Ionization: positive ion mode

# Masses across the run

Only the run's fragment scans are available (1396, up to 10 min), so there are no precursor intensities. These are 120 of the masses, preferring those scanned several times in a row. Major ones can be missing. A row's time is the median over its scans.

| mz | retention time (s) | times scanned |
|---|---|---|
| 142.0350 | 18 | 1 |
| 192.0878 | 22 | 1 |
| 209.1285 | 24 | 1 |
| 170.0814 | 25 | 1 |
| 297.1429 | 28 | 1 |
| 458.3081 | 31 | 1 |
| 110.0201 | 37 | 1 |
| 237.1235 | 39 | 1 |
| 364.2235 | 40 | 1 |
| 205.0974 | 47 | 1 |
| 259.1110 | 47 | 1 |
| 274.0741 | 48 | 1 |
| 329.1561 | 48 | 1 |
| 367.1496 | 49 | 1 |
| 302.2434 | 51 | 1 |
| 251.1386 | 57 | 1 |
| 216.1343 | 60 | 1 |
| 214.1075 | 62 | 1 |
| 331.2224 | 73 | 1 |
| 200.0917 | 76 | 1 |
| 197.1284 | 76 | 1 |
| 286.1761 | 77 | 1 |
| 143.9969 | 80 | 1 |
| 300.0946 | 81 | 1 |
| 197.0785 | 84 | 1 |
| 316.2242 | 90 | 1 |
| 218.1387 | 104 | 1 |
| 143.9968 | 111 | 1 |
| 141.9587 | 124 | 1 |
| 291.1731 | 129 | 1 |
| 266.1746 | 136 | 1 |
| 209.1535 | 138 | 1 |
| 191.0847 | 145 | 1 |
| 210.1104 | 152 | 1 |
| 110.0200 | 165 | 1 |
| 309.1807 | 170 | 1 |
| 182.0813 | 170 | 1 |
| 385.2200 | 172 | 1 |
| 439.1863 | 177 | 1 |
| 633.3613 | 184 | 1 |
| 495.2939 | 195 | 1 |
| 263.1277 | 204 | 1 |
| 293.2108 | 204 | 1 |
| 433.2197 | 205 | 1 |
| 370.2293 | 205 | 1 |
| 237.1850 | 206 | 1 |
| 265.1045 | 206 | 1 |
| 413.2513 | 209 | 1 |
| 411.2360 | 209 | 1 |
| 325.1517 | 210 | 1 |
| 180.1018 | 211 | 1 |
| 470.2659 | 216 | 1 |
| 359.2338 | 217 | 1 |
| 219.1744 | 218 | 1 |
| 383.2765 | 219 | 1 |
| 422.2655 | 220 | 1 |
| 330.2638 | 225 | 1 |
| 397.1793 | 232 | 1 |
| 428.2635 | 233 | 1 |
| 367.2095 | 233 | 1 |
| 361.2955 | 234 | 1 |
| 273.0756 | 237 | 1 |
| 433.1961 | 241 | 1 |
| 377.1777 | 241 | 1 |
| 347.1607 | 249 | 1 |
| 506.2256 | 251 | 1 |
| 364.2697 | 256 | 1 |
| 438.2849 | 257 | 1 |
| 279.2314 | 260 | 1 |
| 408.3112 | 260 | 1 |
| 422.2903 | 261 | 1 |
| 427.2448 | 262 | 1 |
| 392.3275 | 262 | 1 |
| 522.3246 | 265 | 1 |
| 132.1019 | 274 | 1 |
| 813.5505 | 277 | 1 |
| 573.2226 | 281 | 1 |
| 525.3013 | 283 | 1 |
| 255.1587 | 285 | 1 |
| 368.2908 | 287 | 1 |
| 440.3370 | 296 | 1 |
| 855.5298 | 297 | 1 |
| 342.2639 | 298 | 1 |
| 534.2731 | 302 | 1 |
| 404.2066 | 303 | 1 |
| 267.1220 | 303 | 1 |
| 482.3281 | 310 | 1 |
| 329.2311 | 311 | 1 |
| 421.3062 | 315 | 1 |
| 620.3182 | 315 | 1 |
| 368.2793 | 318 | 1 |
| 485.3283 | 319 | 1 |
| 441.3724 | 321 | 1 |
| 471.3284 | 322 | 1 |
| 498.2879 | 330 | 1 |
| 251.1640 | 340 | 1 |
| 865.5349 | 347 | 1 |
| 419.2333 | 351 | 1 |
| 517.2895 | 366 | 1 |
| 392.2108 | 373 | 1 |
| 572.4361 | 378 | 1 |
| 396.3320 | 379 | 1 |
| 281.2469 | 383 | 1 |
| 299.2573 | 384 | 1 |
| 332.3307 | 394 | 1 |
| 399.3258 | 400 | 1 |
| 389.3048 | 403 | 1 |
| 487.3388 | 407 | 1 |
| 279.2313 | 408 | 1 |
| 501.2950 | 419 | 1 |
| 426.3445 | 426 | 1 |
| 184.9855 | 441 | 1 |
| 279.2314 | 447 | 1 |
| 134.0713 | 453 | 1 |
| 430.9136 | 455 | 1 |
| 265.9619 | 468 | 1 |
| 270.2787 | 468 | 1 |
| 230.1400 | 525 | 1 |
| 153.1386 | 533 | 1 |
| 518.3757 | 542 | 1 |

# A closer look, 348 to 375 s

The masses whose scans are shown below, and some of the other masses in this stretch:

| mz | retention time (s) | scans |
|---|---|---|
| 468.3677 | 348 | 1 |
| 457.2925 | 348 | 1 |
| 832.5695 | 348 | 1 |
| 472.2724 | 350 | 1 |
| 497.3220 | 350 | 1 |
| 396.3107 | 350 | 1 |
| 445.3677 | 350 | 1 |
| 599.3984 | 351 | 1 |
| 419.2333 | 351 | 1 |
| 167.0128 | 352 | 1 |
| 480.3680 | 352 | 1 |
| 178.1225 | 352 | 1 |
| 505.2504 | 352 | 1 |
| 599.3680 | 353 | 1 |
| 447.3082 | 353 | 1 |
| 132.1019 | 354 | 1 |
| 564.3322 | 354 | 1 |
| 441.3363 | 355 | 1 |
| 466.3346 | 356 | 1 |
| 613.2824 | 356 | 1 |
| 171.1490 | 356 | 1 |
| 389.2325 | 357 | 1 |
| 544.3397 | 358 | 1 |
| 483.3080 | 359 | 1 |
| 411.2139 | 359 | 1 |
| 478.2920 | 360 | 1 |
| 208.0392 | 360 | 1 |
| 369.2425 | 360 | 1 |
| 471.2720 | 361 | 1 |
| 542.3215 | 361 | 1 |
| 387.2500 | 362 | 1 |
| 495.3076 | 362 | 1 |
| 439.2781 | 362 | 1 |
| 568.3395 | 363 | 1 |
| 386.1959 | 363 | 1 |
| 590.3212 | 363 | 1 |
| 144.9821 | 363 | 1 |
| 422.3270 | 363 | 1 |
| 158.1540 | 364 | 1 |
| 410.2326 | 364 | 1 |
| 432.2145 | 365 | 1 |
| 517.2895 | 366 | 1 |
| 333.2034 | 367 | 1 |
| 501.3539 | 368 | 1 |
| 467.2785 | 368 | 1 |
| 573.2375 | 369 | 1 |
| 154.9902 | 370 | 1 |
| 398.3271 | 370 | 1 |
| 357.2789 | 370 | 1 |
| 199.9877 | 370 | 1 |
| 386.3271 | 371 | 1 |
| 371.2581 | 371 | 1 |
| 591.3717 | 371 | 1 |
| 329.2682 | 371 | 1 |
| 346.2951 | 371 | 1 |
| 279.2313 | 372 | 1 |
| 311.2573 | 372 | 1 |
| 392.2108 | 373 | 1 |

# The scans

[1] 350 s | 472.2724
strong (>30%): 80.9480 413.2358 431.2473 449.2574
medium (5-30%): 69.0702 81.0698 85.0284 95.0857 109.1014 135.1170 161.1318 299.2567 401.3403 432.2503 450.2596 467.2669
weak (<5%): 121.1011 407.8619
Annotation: Small ions: 161.1318 C12H17+, 135.1170 C10H15+, 109.1014 C8H13+, 95.0857 C7H11+, 85.0284 C4H5O2+, 81.0698 C6H9+, 69.0702 C5H9+.

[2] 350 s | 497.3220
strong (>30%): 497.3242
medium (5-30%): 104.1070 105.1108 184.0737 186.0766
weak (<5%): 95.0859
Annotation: Small ions: 104.1070 C5H14NO+, 95.0859 C7H11+.

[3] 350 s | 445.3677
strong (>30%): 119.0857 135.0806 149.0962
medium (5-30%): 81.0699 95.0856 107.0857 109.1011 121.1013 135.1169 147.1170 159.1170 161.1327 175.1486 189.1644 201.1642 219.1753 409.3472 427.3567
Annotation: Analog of Allobetulin (CC1(C)CCC23CCC4(C)C(CCC5C6(C)CCC(O)C(C)(C)C6CCC54C)C2C1OC3); mass difference +1.9793, +O -CH2. That gives C29H48O3 ([M+H]+). The scaffold is a hypothesis.
Peak formulas, by exact mass:
81.0699 C6H9+
95.0856 C7H11+
107.0857 C8H11+
109.1011 C8H13+
119.0857 C9H11+
121.1013 C9H13+
135.0806 C9H11O+
135.1169 C10H15+
147.1170 C11H15+
149.0962 C10H13O+
159.1170 C12H15+
161.1327 C12H17+
175.1486 C13H19+
189.1644 C14H21+
201.1642 C15H21+
219.1753 C15H23O+
409.3472 C29H45O+ (2 H2O lost)
427.3567 C29H47O2+ (H2O lost)

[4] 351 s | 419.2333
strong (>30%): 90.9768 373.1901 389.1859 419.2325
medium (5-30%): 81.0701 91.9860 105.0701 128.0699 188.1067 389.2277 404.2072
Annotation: Small ions: 105.0701 C8H9+, 81.0701 C6H9+.

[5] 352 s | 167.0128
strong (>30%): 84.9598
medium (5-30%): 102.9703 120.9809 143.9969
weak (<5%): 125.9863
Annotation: Reads as inorganic or metal-containing ion.

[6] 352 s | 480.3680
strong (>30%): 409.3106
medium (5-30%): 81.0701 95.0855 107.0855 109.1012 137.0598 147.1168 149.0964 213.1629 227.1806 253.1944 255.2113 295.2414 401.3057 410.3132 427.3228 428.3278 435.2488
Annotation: Ion C28H50NO5+, likely [M+NH4]+ of C28H46O5; structure open.
Peak formulas, by exact mass:
81.0701 C6H9+
95.0855 C7H11+
107.0855 C8H11+
109.1012 C8H13+
137.0598 C8H9O2+
147.1168 C11H15+
149.0964 C10H13O+
213.1629 C16H21+
227.1806 C17H23+
253.1944 C19H25+
255.2113 C19H27+
401.3057 C26H41O3+
409.3106 C28H41O2+
427.3228 C28H43O3+ (2 H2O + NH3 lost)
Ranked candidates for C28H46O5 [M+NH4]+:
CC(C=CC(C)C1CCC2C3C(O)CC4CC(O)CCC4(C)C3CC(O)C12C)C(C)C(=O)O (12%)
CC(=CCCC(C)C1CCC2C3C(O)CC4CC(O)CC(C)C4(C)C3CC(O)C12C)C(=O)O (5%)
Methyl-3,7,12-trihydroxycholest-24-ene-26-oate, COC(=O)C(C)=CCCC(C)C1CCC2C3C(O)CC4CC(O)CCC4(C)C3CC(O)C12C (5%)
CC(C)C(C=CC(C)C1CCC2C3C(O)CC4CC(O)CCC4(C)C3CC(O)C12C)C(=O)O (3%)
none of these (75%)

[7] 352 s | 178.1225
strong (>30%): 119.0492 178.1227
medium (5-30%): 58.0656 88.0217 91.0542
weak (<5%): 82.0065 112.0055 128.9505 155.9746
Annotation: Ion formula C11H16NO+; adduct and structure open.
Peak formulas, by exact mass:
58.0656 C3H8N+
91.0542 C7H7+ (C4H9NO lost)
119.0492 C8H7O+ (C3H9N lost)
178.1227 C11H16NO+ precursor
Ranked candidates for C11H16NO [M]+:
(3-formylphenyl)methyl-trimethylazanium, C[N+](C)(C)Cc1cccc(C=O)c1 (34%)
(2-formylphenyl)methyl-trimethylazanium, C[N+](C)(C)Cc1ccccc1C=O (27%)
trimethyl(phenacyl)azanium, C[N+](C)(C)CC(=O)c1ccccc1 (16%)
(4-formylphenyl)methyl-trimethylazanium, C[N+](C)(C)Cc1ccc(C=O)cc1 (4%)
none of these (19%)

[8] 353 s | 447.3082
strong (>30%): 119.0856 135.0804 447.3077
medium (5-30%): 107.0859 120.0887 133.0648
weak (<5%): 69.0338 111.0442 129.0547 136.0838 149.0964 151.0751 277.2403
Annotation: Small ions: 119.0856 C9H11+, 107.0859 C8H11+.

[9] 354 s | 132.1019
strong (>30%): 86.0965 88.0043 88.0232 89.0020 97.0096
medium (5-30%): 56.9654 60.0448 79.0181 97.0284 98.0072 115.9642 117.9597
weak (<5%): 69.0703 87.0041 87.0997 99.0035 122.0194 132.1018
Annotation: Ion C6H14NO2+, likely [M+H]+ of C6H13NO2; structure open. Some main peaks are unassigned, so the spectrum may be mixed.

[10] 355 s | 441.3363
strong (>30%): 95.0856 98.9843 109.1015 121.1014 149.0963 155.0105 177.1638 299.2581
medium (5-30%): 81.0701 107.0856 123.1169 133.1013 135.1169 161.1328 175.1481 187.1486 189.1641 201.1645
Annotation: Ion formula C29H45O3+; adduct and structure open.
Peak formulas, by exact mass:
81.0701 C6H9+
95.0856 C7H11+
107.0856 C8H11+
109.1015 C8H13+
121.1014 C9H13+
123.1169 C9H15+
133.1013 C10H13+
135.1169 C10H15+
149.0963 C10H13O+
161.1328 C12H17+
175.1481 C13H19+
177.1638 C13H21+
187.1486 C14H19+
189.1641 C14H21+
201.1645 C15H21+
299.2581 C18H35O3+

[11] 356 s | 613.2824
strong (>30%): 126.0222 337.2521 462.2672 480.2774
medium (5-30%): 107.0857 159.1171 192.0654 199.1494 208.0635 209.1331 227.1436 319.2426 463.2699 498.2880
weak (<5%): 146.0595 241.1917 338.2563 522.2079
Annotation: Tentatively 3-Sulfocholyltaurine, CC(CCC(=O)NCCS(=O)(=O)O)C1CCC2C3C(O)CC4CC(OS(=O)(=O)O)CCC4(C)C3CC(O)C12C or a related isomer (C26H45NO10S2, [M+NH4]+). Likely class: Steroids and steroid derivatives.
Peak formulas, by exact mass:
107.0857 C8H11+
126.0222 C2H8NO3S+
146.0595 C9H8NO+
159.1171 C12H15+
192.0654 C10H10NO3+
208.0635 C7H14NO4S+
227.1436 C16H19O+
241.1917 C13H25N2O2+
Ranked candidates for C26H45NO10S2 [M+NH4]+:
3-Sulfocholyltaurine, CC(CCC(=O)NCCS(=O)(=O)O)C1CCC2C3C(O)CC4CC(OS(=O)(=O)O)CCC4(C)C3CC(O)C12C (28%)
CC(CCC(=O)NCCS(=O)(=O)O)C1CCC2C3C(OS(=O)(=O)O)CC4CC(O)CCC4(C)C3CC(O)C12C (14%)
CC(CCC(=O)NCCS(=O)(=O)O)C1CCC2C3C(O)CC4CC(O)CCC4(C)C3CC(OS(=O)(=O)O)C12C (in silico) (3%)
none of these (55%)

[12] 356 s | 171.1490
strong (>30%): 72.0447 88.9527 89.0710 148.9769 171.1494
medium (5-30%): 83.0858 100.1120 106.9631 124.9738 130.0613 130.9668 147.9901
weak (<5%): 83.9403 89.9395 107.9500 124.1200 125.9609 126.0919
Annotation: Ion C9H19N2O+, likely [M+H]+ of C9H18N2O; structure open.

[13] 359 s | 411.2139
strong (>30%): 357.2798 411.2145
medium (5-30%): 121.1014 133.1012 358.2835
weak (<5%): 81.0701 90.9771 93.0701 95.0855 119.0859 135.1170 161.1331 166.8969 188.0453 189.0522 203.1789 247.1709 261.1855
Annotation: Ion formula probably C23H32NaO5+. A better scan would help confirm this.

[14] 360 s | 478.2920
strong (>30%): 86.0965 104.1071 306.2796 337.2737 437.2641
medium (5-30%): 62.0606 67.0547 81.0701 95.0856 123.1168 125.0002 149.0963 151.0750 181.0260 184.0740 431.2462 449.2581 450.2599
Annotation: Ion formula probably C23H45NO7P+. Likely class: Glycerophospholipids.
Peak formulas, by exact mass:
62.0606 C2H8NO+
67.0547 C5H7+
81.0701 C6H9+
86.0965 C5H12N+
95.0856 C7H11+
104.1071 C5H14NO+
123.1168 C9H15+
125.0002 C2H6O4P+
149.0963 C10H13O+
151.0750 C9H11O2+
181.0260 C5H10O5P+
184.0740 C5H15NO4P+
306.2796 C20H36NO+
337.2737 C21H37O3+
450.2599 C21H41NO7P+ (C2H4 lost)

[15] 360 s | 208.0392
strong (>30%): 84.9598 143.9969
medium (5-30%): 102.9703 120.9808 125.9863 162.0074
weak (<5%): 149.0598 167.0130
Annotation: Likely calcium adduct ion: CaC7H10N3O2+.

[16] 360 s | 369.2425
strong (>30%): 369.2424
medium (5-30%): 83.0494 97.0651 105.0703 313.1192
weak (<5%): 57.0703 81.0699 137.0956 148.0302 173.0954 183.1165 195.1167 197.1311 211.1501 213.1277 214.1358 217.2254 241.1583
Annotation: Ion formula probably C24H33O3+.
Peak formulas, by exact mass:
57.0703 C4H9+
81.0699 C6H9+
83.0494 C5H7O+
97.0651 C6H9O+
105.0703 C8H9+
137.0956 C9H13O+
173.0954 C12H13O+
183.1165 C14H15+
195.1167 C15H15+
213.1277 C15H17O+
214.1358 C15H18O+•
241.1583 C17H21O+
369.2424 C24H33O3+ precursor

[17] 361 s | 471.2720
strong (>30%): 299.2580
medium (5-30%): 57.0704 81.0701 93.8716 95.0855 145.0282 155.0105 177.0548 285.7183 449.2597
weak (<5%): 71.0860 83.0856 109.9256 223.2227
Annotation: Probably LPG 15:0, C21H43O9P, as [M+H]+.
Peak formulas, by exact mass:
57.0704 C4H9+
71.0860 C5H11+
81.0701 C6H9+
83.0856 C6H11+
95.0855 C7H11+
145.0282 C9H5O2+
155.0105 C3H8O5P+
177.0548 C10H9O3+
299.2580 C18H35O3+

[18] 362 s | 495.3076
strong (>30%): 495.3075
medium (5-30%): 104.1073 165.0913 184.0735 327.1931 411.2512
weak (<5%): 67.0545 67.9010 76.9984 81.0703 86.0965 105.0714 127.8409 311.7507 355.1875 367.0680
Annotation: Small ions: 104.1073 C5H14NO+, 86.0965 C5H12N+, 81.0703 C6H9+, 67.0545 C5H7+. Ranked ion formulas (unconfirmed): C26H43N2O7+, score 0.12.

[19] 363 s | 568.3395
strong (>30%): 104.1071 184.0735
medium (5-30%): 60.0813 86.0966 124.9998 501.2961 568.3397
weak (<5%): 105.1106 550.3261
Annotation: lysophosphatidylcholine; LPC 22:6; C30H50NO7P; [M+H]+.
Peak formulas, by exact mass:
60.0813 C3H10N+
86.0966 C5H12N+
104.1071 C5H14NO+
124.9998 C2H6O4P+
184.0735 C5H15NO4P+
501.2961 C26H46O7P+ (C4H5N lost)
568.3397 C30H51NO7P+ precursor

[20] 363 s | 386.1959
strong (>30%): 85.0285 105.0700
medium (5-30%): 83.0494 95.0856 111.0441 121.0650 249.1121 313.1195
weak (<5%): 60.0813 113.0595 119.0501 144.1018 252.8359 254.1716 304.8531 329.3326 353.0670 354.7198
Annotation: Ion formula probably C22H28NO5+.
Peak formulas, by exact mass:
83.0494 C5H7O+
85.0285 C4H5O2+
95.0856 C7H11+
105.0700 C8H9+
111.0441 C6H7O2+
121.0650 C8H9O+
249.1121 C14H17O4+

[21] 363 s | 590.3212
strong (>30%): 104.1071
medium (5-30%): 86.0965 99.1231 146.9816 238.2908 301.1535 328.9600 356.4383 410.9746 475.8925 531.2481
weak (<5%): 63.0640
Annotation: Elutes with scan 19, and together they fit one molecule, C30H50NO7P, as [M+H]+ there and [M+Na]+ here. A weak lead: LPC 22:6, C30H50NO7P, [M+Na]+.
Peak formulas, by exact mass:
86.0965 C5H12N+
104.1071 C5H14NO+
146.9816 C2H5NaO4P+
301.1535 C13H27NaO4P+
531.2481 C27H41NaO7P+ (C3H9N lost)

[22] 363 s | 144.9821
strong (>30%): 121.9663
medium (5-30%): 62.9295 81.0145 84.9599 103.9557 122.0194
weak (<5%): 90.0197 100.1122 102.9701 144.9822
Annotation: Reads as inorganic or metal-containing ion.

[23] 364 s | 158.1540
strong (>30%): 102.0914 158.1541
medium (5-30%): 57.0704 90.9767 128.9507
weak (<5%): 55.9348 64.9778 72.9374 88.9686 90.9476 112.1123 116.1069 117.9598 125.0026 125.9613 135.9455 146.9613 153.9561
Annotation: Ion C9H20NO+, likely [M+H]+ of C9H19NO; structure open.
Peak formulas, by exact mass:
57.0704 C4H9+
102.0914 C5H12NO+ (C4H8 lost)
112.1123 C7H14N+ (C2H6O lost)
116.1069 C6H14NO+ (C3H6 lost)
158.1541 C9H20NO+ precursor
Ranked candidates for C9H19NO [M+H]+:
3-methyl-N-(2-methylpropyl)butanamide, CC(C)CNC(=O)CC(C)C (6%)
N-(2-methylpropyl)pentanamide, CCCCC(=O)NCC(C)C (6%)
N,N-dibutylformamide, CCCCN(C=O)CCCC (5%)
none of these (83%)

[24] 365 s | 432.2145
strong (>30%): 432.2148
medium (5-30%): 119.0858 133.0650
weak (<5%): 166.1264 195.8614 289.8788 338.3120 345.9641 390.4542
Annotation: Ion C25H31NNaO4+, likely [M+Na]+ of C25H31NO4; structure open. Another ion of the same compound would help confirm this.
Peak formulas, by exact mass:
119.0858 C9H11+
133.0650 C9H9O+
432.2148 C25H31NNaO4+ precursor

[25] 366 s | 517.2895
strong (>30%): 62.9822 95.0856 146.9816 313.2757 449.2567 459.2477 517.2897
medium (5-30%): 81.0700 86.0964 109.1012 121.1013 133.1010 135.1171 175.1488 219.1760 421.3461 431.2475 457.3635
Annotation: Small ions: 135.1171 C10H15+, 133.1010 C10H13+, 121.1013 C9H13+, 109.1012 C8H13+, 95.0856 C7H11+, 86.0964 C5H12N+, 81.0700 C6H9+.

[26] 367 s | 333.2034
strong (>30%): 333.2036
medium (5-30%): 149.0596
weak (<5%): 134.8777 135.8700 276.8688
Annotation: Ion formula probably C18H30NaO4+. A better scan would help confirm this.
Peak formulas, by exact mass:
149.0596 C9H9O2+
333.2036 C18H30NaO4+ precursor
Ranked candidates for C18H30O4 [M+Na]+:
4-hydroxy-6-(2-hydroxytridecyl)-pyran-2-one, CCCCCCCCCCCC(O)Cc1cc(O)cc(=O)o1 (7%)
Hygrophorone C12, CCCCCCCCCCCCC(=O)C1(O)C(=O)C=CC1O (3%)
none of these (90%)

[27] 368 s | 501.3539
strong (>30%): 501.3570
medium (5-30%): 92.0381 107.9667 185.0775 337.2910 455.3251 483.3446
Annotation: Ion formula probably C29H50NaO5+. A better scan would help confirm this.

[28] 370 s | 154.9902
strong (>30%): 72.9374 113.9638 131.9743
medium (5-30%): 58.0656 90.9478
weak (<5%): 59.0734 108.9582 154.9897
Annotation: Reads as inorganic or metal-containing ion.

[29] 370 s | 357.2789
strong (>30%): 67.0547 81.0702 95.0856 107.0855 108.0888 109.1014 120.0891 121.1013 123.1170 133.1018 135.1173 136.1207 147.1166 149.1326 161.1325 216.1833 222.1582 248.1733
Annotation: Ion formula C24H37O2+; adduct and structure open.
Peak formulas, by exact mass:
67.0547 C5H7+
81.0702 C6H9+
95.0856 C7H11+
107.0855 C8H11+
109.1014 C8H13+
121.1013 C9H13+
123.1170 C9H15+
133.1018 C10H13+
135.1173 C10H15+
147.1166 C11H15+
149.1326 C11H17+
161.1325 C12H17+

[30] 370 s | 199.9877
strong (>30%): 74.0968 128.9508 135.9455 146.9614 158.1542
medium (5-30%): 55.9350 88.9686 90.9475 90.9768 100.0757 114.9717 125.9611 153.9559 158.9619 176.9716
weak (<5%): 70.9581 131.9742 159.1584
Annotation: Reads as inorganic or metal-containing ion.

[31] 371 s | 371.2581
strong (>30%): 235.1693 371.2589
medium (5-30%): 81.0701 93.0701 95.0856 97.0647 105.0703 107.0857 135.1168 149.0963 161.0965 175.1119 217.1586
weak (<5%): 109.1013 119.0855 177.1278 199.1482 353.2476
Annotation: Likely 3-oxochola-4,6-dien-24-oate, CC(CCC(=O)O)C1CCC2C3C=CC4=CC(=O)CCC4(C)C3CCC12C (C24H34O3, [M+H]+).
Peak formulas, by exact mass:
81.0701 C6H9+
93.0701 C7H9+
95.0856 C7H11+
97.0647 C6H9O+
105.0703 C8H9+
107.0857 C8H11+
109.1013 C8H13+
119.0855 C9H11+
135.1168 C10H15+
149.0963 C10H13O+
161.0965 C11H13O+
175.1119 C12H15O+
177.1278 C12H17O+
199.1482 C15H19+
217.1586 C15H21O+
235.1693 C15H23O2+
353.2476 C24H33O2+ (H2O lost)
371.2589 C24H35O3+ precursor
Ranked candidates for C24H34O3 [M+H]+:
3-oxochola-4,6-dien-24-oate, CC(CCC(=O)O)C1CCC2C3C=CC4=CC(=O)CCC4(C)C3CCC12C (84%)
C=CCC1CC2=CC(=O)CCC2(C)C2CCC3(C)C(CC(=O)O)CCC3C12 (3%)
none of these (13%)

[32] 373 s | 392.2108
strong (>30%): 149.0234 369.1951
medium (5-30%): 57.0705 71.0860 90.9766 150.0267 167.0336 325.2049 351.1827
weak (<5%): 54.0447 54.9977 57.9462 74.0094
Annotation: Small ions: 71.0860 C5H11+, 57.0705 C4H9+.

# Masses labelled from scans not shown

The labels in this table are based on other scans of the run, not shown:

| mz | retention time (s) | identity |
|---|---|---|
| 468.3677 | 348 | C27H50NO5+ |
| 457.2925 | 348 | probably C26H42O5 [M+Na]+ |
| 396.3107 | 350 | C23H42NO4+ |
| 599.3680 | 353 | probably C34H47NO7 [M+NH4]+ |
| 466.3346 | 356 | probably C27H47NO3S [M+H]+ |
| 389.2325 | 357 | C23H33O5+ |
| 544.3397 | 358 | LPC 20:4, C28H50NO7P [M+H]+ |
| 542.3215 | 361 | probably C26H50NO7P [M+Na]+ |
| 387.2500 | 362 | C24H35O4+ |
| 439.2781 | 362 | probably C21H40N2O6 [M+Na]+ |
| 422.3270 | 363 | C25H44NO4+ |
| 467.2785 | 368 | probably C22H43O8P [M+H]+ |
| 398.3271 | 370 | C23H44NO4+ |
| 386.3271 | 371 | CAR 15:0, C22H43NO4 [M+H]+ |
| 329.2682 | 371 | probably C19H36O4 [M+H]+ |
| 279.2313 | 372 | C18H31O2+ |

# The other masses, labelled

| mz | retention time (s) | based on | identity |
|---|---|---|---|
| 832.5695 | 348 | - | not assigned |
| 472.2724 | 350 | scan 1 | not assigned |
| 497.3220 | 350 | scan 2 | not assigned |
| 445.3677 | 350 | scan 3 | probably C29H48O3 [M+H]+ |
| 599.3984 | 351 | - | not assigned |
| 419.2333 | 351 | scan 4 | not assigned |
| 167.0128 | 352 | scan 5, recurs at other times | probably an inorganic or metal-containing ion (perhaps background, or a peak's tail) |
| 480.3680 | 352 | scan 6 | probably C28H46O5 [M+NH4]+ |
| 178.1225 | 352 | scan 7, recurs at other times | C11H16NO+ (perhaps background, or a peak's tail) |
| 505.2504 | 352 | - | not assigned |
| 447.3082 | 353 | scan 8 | not assigned |
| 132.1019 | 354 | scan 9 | probably C6H13NO2 [M+H]+ (the spectrum may be mixed) |
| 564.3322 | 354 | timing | probably [M+H-H2O]+ of the molecule that gives 599.3680 (C34H47NO7) |
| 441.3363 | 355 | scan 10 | C29H45O3+ |
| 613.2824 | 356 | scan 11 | tentatively 3-Sulfocholyltaurine or an isomer, C26H45NO10S2 [M+NH4]+ |
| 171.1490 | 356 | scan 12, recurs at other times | probably C9H18N2O [M+H]+ (perhaps background, or a peak's tail) |
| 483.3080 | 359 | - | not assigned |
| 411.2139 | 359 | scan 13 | tentatively C23H32NaO5+ |
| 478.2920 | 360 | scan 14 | tentatively C23H45NO7P+ |
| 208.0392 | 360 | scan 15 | probably a calcium adduct ion |
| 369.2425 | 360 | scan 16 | tentatively C24H33O3+ |
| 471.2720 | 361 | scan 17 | likely LPG 15:0, C21H43O9P [M+H]+ |
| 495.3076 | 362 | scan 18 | not assigned |
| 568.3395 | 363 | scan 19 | LPC 22:6, C30H50NO7P [M+H]+ |
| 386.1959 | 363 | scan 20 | tentatively C22H28NO5+ |
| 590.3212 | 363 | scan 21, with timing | probably [M+Na]+ of the molecule that gives 568.3395 (LPC 22:6) |
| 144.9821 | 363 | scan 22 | probably an inorganic or metal-containing ion |
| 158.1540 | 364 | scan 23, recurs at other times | probably C9H19NO [M+H]+ (perhaps background, or a peak's tail) |
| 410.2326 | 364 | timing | probably [M+H]+ of the molecule that gives 432.2145 (C25H31NO4) |
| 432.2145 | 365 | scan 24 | probably C25H31NO4 [M+Na]+ |
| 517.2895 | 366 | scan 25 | not assigned |
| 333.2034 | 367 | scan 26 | tentatively C18H30NaO4+ |
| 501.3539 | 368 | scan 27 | tentatively C29H50NaO5+ |
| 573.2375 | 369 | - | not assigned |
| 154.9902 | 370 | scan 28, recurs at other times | probably an inorganic or metal-containing ion (perhaps background, or a peak's tail) |
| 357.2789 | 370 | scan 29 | C24H37O2+ |
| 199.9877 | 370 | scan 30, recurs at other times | probably an inorganic or metal-containing ion (perhaps background, or a peak's tail) |
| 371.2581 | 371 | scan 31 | likely 3-oxochola-4,6-dien-24-oate, C24H34O3 [M+H]+ |
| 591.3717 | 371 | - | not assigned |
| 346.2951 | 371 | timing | probably [M+NH4]+ of the molecule that gives 329.2682 (C19H36O4) |
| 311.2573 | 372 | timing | probably [M+H-H2O]+ of the molecule that gives 329.2682 (C19H36O4) |
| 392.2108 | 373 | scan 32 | not assigned |

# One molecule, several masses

- At 353 s, 2 masses probably come from one molecule, C34H47NO7: 599.3680 [M+NH4]+ and 564.3322 [M+H-H2O]+.
- At 363 s, 2 masses probably come from one molecule, LPC 22:6 (C30H50NO7P): 568.3395 [M+H]+ and 590.3212 [M+Na]+.
- At 365 s, 2 masses probably come from one molecule, C25H31NO4: 432.2145 [M+Na]+ and 410.2326 [M+H]+.
- At 371 s, 3 masses probably come from one molecule, C19H36O4: 329.2682 [M+H]+, 346.2951 [M+NH4]+ and 311.2573 [M+H-H2O]+.